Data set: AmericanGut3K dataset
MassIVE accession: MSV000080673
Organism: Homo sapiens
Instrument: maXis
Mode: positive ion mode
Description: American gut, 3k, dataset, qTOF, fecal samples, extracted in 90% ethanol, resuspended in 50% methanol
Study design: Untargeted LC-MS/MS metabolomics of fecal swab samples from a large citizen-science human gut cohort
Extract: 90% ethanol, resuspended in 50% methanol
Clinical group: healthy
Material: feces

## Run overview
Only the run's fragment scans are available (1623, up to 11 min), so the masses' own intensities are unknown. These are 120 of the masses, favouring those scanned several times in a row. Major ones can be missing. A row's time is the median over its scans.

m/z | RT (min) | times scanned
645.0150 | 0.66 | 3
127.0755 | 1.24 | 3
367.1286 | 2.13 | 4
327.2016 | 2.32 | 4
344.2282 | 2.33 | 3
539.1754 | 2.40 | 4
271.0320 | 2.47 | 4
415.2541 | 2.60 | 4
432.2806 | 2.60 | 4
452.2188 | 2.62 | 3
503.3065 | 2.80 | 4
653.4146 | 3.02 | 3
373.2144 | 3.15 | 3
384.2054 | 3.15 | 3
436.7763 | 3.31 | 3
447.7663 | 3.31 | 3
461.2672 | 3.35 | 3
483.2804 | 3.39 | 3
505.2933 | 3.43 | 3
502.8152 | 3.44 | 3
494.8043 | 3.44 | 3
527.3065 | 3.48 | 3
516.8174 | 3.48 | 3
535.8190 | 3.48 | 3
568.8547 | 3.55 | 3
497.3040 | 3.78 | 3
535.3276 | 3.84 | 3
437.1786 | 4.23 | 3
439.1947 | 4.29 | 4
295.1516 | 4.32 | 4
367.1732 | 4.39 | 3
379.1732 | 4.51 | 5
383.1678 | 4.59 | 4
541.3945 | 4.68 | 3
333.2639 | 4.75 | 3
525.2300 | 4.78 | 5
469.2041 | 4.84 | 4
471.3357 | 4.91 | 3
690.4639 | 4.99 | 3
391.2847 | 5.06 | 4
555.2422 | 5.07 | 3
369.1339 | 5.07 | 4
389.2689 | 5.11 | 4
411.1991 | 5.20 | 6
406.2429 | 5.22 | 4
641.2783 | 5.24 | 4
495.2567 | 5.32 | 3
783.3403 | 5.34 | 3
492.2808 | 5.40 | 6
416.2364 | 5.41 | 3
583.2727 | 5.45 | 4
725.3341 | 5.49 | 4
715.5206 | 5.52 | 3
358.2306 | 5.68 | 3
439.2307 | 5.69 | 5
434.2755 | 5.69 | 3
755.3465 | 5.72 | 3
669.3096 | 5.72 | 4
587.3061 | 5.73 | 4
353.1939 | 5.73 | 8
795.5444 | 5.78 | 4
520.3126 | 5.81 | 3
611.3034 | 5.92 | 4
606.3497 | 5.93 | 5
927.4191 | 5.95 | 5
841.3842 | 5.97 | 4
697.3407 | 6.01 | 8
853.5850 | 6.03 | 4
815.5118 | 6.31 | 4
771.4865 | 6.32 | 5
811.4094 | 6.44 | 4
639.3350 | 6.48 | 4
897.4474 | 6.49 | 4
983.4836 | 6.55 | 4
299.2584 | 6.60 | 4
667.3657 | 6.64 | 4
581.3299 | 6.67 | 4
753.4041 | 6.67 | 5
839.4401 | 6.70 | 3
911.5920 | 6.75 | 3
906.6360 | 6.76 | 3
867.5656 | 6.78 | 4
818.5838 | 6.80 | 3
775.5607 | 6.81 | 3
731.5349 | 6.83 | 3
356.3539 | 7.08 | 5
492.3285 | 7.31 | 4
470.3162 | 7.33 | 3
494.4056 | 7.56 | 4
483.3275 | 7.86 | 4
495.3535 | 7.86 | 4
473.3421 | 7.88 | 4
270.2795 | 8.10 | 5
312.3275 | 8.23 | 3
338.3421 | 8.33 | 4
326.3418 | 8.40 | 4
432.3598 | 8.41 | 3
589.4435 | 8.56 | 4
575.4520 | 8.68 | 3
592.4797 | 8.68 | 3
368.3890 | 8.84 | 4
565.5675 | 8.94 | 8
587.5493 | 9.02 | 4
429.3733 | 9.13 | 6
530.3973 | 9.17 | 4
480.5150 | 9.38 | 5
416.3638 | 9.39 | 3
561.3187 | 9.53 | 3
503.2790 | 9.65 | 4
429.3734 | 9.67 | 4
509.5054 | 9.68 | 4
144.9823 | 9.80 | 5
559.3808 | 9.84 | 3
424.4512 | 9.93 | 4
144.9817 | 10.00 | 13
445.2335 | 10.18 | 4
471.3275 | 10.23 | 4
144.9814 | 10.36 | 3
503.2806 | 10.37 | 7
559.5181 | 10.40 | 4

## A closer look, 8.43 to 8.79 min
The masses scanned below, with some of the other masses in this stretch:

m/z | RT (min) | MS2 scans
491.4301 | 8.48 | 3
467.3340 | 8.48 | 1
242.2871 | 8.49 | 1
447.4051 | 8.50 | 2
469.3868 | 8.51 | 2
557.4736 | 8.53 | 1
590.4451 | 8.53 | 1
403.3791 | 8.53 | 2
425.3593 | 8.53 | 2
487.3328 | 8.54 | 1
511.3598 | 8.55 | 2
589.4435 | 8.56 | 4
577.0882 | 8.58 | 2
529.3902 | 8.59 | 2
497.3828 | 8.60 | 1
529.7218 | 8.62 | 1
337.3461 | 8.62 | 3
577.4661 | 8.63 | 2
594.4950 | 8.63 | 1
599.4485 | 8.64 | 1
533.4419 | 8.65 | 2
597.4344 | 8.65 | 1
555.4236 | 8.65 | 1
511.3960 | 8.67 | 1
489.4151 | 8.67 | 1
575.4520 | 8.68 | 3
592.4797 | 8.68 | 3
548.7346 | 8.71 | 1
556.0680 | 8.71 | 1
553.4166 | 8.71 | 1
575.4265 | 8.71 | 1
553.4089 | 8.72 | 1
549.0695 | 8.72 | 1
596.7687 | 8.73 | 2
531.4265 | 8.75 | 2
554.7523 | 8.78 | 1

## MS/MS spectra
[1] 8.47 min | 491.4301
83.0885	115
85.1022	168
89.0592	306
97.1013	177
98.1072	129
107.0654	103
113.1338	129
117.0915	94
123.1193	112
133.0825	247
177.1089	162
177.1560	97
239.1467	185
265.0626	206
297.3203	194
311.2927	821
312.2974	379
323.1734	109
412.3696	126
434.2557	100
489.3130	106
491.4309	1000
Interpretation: The ion is C28H59O6+. A better scan would help confirm this. Some main peaks are unassigned, so the spectrum may be mixed.

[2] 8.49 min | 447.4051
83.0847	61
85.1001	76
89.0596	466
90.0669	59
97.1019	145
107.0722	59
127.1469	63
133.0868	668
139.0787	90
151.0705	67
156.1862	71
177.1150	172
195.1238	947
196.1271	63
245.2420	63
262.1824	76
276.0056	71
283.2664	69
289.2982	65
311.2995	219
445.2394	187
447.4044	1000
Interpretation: Ion formula probably C26H55O5+. A better scan would help confirm this.

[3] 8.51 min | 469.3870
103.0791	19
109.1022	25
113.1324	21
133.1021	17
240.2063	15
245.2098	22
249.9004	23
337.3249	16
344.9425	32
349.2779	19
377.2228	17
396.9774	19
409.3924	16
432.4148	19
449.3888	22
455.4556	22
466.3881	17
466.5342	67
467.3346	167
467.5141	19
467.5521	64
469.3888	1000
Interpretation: Ion formula probably C26H54NaO5+. Another ion of the same compound would help confirm this.

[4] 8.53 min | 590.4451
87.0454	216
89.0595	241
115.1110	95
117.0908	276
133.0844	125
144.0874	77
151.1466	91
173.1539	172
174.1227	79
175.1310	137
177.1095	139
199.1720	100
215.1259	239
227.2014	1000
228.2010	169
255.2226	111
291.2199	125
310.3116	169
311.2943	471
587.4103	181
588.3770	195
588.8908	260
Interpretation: Fragments with one fitting formula: 174.1227 C7H16N3O2+, 173.1539 C10H21O2+, 89.0595 C4H9O2+.

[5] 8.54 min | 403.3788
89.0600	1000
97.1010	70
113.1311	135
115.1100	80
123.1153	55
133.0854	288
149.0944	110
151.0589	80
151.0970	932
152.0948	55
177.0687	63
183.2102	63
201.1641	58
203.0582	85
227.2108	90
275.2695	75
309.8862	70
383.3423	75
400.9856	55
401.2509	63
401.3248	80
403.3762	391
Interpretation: Ion C24H51O4+, likely [M+H]+ of C24H50O4; structure open. A better scan would help confirm this.
Candidates for C24H50O4 [M+H]+, with the chance of each: 2-[2-(2-octadecoxyethoxy)ethoxy]ethanol, CCCCCCCCCCCCCCCCCCOCCOCCOCCO: 35%; not listed: 65%
Fragment ions: 97.1010 C7H13+; 151.0970 C6H15O4+; 183.2102 C13H27+; 403.3762 precursor

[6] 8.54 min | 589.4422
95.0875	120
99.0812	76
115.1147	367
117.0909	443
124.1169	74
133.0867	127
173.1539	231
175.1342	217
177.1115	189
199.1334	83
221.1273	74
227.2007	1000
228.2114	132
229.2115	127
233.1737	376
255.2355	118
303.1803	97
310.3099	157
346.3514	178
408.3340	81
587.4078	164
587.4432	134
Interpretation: Ion formula probably C36H61O6+. A better scan would help confirm this.
Fragment ions: 99.0812 C6H11O+; 117.0909 C6H13O2+; 173.1539 C10H21O2+; 199.1334 C11H19O3+; 227.2007 C14H27O2+; 233.1737 C12H25O4+; 303.1803 C15H27O6+

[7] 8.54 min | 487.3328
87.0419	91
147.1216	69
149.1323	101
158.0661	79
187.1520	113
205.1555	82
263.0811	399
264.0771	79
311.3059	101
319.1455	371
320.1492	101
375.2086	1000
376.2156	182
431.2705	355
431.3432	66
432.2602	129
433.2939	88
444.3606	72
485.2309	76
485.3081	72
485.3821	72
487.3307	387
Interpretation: Ion C30H48O3P+, likely [M+H]+ of C30H47O3P; structure open. Likely class: Benzene and substituted derivatives.
Candidates for C30H47O3P [M+H]+, with the chance of each: CCP(=O)(Oc1ccc(C(C)(C)C)cc1C(C)(C)C)Oc1ccc(C(C)(C)C)cc1C(C)(C)C (in silico): 13%; bis(2,4-ditert-butylphenyl) ethyl phosphite, CCOP(Oc1ccc(C(C)(C)C)cc1C(C)(C)C)Oc1ccc(C(C)(C)C)cc1C(C)(C)C: 6%; bis(2,4-ditert-butyl-6-methylphenyl) hydrogen phosphite, Cc1cc(C(C)(C)C)cc(C(C)(C)C)c1OP(O)Oc1c(C)cc(C(C)(C)C)cc1C(C)(C)C: 4%; not listed: 77%
Fragment ions: 149.1323 C11H17+; 263.0811 C14H16O3P+; 319.1455 C18H24O3P+ loss of C12H24; 375.2086 C22H32O3P+ loss of C8H16; 376.2156 C22H33O3P+•; 431.2705 C26H40O3P+ loss of C4H8; 487.3307 precursor

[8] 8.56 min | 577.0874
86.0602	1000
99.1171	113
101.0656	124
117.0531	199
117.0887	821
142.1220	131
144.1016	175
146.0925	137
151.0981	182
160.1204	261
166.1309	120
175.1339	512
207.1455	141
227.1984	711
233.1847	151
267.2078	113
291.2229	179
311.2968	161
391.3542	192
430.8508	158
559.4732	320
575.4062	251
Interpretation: Fragments with one fitting formula: 99.1171 C7H15+, 86.0602 C4H8NO+.

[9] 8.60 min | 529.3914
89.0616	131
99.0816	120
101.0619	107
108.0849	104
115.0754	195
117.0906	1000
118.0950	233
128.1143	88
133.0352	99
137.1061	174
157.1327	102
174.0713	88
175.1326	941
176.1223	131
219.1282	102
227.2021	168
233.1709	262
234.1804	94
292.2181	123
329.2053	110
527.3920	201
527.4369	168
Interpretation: Ion formula probably C33H53O5+. A better scan would help confirm this.
Fragment ions: 115.0754 C6H11O2+; 117.0906 C6H13O2+; 175.1326 C9H19O3+; 292.2181 C22H28+•

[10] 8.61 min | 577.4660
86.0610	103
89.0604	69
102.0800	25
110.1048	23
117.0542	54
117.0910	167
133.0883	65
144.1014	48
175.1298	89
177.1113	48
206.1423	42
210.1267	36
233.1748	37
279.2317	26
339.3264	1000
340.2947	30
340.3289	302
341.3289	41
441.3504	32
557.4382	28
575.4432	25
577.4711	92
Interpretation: Ion C32H65O8+, likely [M+H]+ of C32H64O8; structure open.
Candidates for C32H64O8 [M+H]+, with the chance of each: CCCCCCCCCCCCCCCCCC(=O)OCCCCOCCOCCOCCOCCOCCO: 11%; CCCCCCCCCCCCCCCCCCCC(=O)OCCOCCOCCOCCOCCOCCO (in silico): 10%; not listed: 79%
Fragment ions: 117.0542 C5H9O3+; 117.0910 C6H13O2+; 339.3264 C22H43O2+; 577.4711 precursor

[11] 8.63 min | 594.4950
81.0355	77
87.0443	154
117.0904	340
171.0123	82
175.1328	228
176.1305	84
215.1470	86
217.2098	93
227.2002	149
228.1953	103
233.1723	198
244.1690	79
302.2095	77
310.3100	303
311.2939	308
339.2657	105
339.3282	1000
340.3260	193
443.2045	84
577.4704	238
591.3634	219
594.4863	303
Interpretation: Comes out with scan 10, and together they fit one molecule, C32H64O8, as [M+H]+ there and [M+NH4]+ here. So this ion is probably C32H68NO8+.

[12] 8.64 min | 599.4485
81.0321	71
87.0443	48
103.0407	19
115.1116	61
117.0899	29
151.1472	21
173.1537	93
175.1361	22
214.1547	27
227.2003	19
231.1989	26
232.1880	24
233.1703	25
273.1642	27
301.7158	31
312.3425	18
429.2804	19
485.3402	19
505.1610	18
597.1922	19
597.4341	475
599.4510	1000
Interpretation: Comes out with scan 10, and together they fit one molecule, C32H64O8, as [M+H]+ there and [M+Na]+ here. So this ion is probably C32H64NaO8+.

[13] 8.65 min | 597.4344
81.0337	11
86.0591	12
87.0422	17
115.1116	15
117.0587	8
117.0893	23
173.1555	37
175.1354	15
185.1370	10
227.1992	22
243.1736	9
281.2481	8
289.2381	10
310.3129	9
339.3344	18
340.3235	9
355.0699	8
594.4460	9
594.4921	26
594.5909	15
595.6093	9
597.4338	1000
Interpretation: Fragments with one fitting formula: 86.0591 C4H8NO+, 81.0337 C5H5O+.

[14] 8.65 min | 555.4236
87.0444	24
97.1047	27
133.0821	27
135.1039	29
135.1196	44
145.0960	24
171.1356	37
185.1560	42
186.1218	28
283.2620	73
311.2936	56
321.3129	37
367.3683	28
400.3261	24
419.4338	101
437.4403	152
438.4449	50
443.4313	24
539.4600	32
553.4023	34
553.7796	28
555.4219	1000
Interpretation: The ion is C30H60NaO7+. A better scan would help confirm this.

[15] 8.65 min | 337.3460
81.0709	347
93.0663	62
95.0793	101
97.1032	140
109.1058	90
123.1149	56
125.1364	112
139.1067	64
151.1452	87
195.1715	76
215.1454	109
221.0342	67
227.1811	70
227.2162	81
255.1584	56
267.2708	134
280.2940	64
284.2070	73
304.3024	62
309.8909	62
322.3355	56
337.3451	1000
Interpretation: The ion is C23H45O+. A better scan would help confirm this.

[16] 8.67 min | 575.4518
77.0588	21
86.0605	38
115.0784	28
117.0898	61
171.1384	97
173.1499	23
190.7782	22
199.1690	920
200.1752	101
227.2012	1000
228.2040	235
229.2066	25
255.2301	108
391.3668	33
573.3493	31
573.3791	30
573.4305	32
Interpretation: [M+H]+ of C32H62O8; a weak lead is CCCCCCCCCCCC(=O)OCCOCCOCCOCCOCCOC(=O)CCCCCCCCC or something close to it. Likely class: Glycerolipids.
Fragment ions: 117.0898 C6H13O2+; 171.1384 C10H19O2+; 199.1690 C12H23O2+; 227.2012 C14H27O2+; 255.2301 C16H31O2+

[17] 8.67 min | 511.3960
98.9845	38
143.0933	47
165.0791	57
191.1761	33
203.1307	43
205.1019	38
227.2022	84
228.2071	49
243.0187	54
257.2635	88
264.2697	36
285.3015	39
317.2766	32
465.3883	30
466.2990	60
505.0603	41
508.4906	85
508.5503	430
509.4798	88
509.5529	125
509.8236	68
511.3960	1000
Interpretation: Ion formula probably C28H56NaO6+. A better scan would help confirm this.

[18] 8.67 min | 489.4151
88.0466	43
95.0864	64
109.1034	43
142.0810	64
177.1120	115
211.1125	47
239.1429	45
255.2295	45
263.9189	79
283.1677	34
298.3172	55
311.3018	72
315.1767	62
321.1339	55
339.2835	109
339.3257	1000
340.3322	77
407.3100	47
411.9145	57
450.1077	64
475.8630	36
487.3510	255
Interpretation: Ion C28H57O6+, likely [M+H]+ of C28H56O6; structure open. Likely class: Fatty Acyls. A better scan would help confirm this.
Candidates for C28H56O6 [M+H]+, with the chance of each: CCCCCCCCCCCCCCCCCCCC(=O)OCCOCCOCCOCCO (in silico): 12%; CCCCCCCCC=CCCCCCCCCOCCOCCOCCOCCOCCO: 3%; not listed: 85%
Fragment ions: 339.3257 C22H43O2+ loss of C6H14O4

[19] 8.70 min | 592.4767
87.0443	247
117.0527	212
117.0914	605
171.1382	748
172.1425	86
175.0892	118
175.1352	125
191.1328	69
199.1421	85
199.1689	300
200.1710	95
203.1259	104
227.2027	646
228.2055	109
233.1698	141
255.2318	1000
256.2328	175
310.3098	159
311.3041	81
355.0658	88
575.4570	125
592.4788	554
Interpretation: Appears at about the same time as scan 16, and together they fit one molecule, C32H62O8, as [M+H]+ there and [M+NH4]+ here. That would make the ion C32H66NO8+.
Fragment ions: 87.0443 C4H7O2+; 117.0914 C6H13O2+; 171.1382 C10H19O2+; 175.1352 C12H17N+•; 199.1689 C12H23O2+; 255.2318 C16H31O2+; 310.3098 C20H40NO+; 592.4788 precursor

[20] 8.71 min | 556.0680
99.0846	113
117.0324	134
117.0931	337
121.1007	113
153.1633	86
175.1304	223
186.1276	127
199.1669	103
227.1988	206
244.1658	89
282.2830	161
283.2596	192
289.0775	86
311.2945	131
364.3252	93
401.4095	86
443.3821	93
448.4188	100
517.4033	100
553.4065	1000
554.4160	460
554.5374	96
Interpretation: Fragments with one fitting formula: 153.1633 C11H21+, 121.1007 C9H13+.

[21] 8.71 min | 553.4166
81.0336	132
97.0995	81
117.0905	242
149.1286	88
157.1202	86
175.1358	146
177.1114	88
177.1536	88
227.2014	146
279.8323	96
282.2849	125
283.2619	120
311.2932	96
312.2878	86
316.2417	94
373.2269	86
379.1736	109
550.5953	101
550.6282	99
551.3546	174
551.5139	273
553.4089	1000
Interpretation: Fragments with one fitting formula: 81.0336 C5H5O+.

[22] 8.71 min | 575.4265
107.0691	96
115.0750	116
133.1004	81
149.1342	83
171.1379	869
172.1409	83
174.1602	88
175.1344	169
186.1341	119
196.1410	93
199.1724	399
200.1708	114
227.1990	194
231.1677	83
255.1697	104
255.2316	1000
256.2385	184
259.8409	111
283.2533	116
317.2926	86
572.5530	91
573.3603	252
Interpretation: Fragments with one fitting formula: 174.1602 C8H20N3O+, 171.1379 C10H19O2+, 107.0691 C4H11O3+.

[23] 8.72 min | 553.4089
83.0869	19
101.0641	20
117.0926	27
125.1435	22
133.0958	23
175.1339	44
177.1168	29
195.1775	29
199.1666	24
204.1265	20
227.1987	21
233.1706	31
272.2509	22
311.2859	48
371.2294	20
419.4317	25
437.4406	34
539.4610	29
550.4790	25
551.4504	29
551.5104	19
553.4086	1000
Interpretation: Ion formula probably C30H58NaO7+. Another ion of the same compound would help confirm this.

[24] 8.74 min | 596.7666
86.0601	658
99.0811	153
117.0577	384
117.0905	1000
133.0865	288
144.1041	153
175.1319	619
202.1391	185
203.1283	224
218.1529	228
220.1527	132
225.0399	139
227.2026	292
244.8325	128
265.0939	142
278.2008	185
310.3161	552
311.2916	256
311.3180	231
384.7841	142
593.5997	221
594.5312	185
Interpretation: Fragments with one fitting formula: 99.0811 C6H11O+, 86.0601 C4H8NO+.

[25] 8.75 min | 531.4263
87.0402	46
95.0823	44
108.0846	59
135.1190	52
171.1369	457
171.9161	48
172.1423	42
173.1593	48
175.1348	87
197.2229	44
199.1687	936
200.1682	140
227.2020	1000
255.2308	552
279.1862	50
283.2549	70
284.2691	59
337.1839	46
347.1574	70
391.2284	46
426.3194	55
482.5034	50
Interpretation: Ion formula probably C30H59O7+. A better scan would help confirm this.
Candidates for C30H58O7 [M+H]+, with the chance of each: CCCCCCCCC(=O)OCC(C)OCC(C)OCC(C)OCC(C)OC(=O)CCCCCCCC: 15%; CC(C)CCCCCC(=O)OCC(C)OCC(C)OCC(C)OCC(C)OC(=O)CCCCCC(C)C: 13%; not listed: 72%
Fragment ions: 171.1369 C10H19O2+; 199.1687 C12H23O2+; 255.2308 C16H31O2+

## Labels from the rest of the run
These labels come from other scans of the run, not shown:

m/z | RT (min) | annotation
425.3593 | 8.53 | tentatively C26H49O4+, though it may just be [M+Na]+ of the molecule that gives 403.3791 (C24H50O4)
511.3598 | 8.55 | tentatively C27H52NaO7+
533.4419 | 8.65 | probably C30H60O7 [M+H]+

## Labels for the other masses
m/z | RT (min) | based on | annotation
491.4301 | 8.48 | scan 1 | probably C28H59O6+ (the spectrum may be mixed)
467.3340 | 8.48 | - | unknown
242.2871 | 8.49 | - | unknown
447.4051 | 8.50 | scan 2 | tentatively C26H55O5+
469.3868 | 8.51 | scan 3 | tentatively C26H54NaO5+
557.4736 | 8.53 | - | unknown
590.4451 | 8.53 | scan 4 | unknown
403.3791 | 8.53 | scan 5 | probably C24H50O4 [M+H]+
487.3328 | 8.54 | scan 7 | probably C30H47O3P [M+H]+
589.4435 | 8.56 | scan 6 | tentatively C36H61O6+
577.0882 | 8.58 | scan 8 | unknown
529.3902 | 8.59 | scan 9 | tentatively C33H53O5+
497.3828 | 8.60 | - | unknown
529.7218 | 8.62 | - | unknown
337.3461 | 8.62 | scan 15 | probably C23H45O+
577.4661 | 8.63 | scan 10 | probably C32H64O8 [M+H]+
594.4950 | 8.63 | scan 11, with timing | probably [M+NH4]+ of the molecule that gives 577.4661 (C32H64O8)
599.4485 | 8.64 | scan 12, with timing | probably [M+Na]+ of the molecule that gives 577.4661 (C32H64O8)
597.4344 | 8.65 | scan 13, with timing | probably [M+Na]+ of the molecule that gives 575.4520 (C32H62O8), usually a lab contaminant
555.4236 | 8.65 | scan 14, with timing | probably [M+Na]+ of the molecule that gives 533.4419 (C30H60O7)
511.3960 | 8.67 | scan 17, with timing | probably [M+Na]+ of the molecule that gives 489.4151 (C28H56O6)
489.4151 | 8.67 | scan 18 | probably C28H56O6 [M+H]+
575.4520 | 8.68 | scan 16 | tentatively CCCCCCCCCCCC(=O)OCCOCCOCCOCCOCCOC(=O)CCCCCCCCC or an isomer, C32H62O8 [M+H]+, usually a lab contaminant
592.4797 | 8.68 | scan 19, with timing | probably [M+NH4]+ of the molecule that gives 575.4520 (C32H62O8), usually a lab contaminant
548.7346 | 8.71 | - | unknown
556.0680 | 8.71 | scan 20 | unknown
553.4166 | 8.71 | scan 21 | unknown
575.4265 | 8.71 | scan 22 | unknown
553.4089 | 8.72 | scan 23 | tentatively C30H58NaO7+
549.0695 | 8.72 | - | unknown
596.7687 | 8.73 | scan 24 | unknown
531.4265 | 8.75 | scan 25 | tentatively C30H59O7+
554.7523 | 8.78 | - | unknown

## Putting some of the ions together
- At 8.63 min, 3 masses probably come from one molecule, C32H64O8: 577.4661 [M+H]+, 599.4485 [M+Na]+ and 594.4950 [M+NH4]+.
- At 8.65 min, 2 masses probably come from one molecule, C30H60O7: 533.4419 [M+H]+ and 555.4236 [M+Na]+.
- At 8.67 min, 2 masses probably come from one molecule, C28H56O6: 489.4151 [M+H]+ and 511.3960 [M+Na]+.
- At 8.68 min, 3 masses probably come from one molecule, tentatively CCCCCCCCCCCC(=O)OCCOCCOCCOCCOCCOC(=O)CCCCCCCCC or an isomer (C32H62O8), usually a lab contaminant: 575.4520 [M+H]+, 597.4344 [M+Na]+ and 592.4797 [M+NH4]+.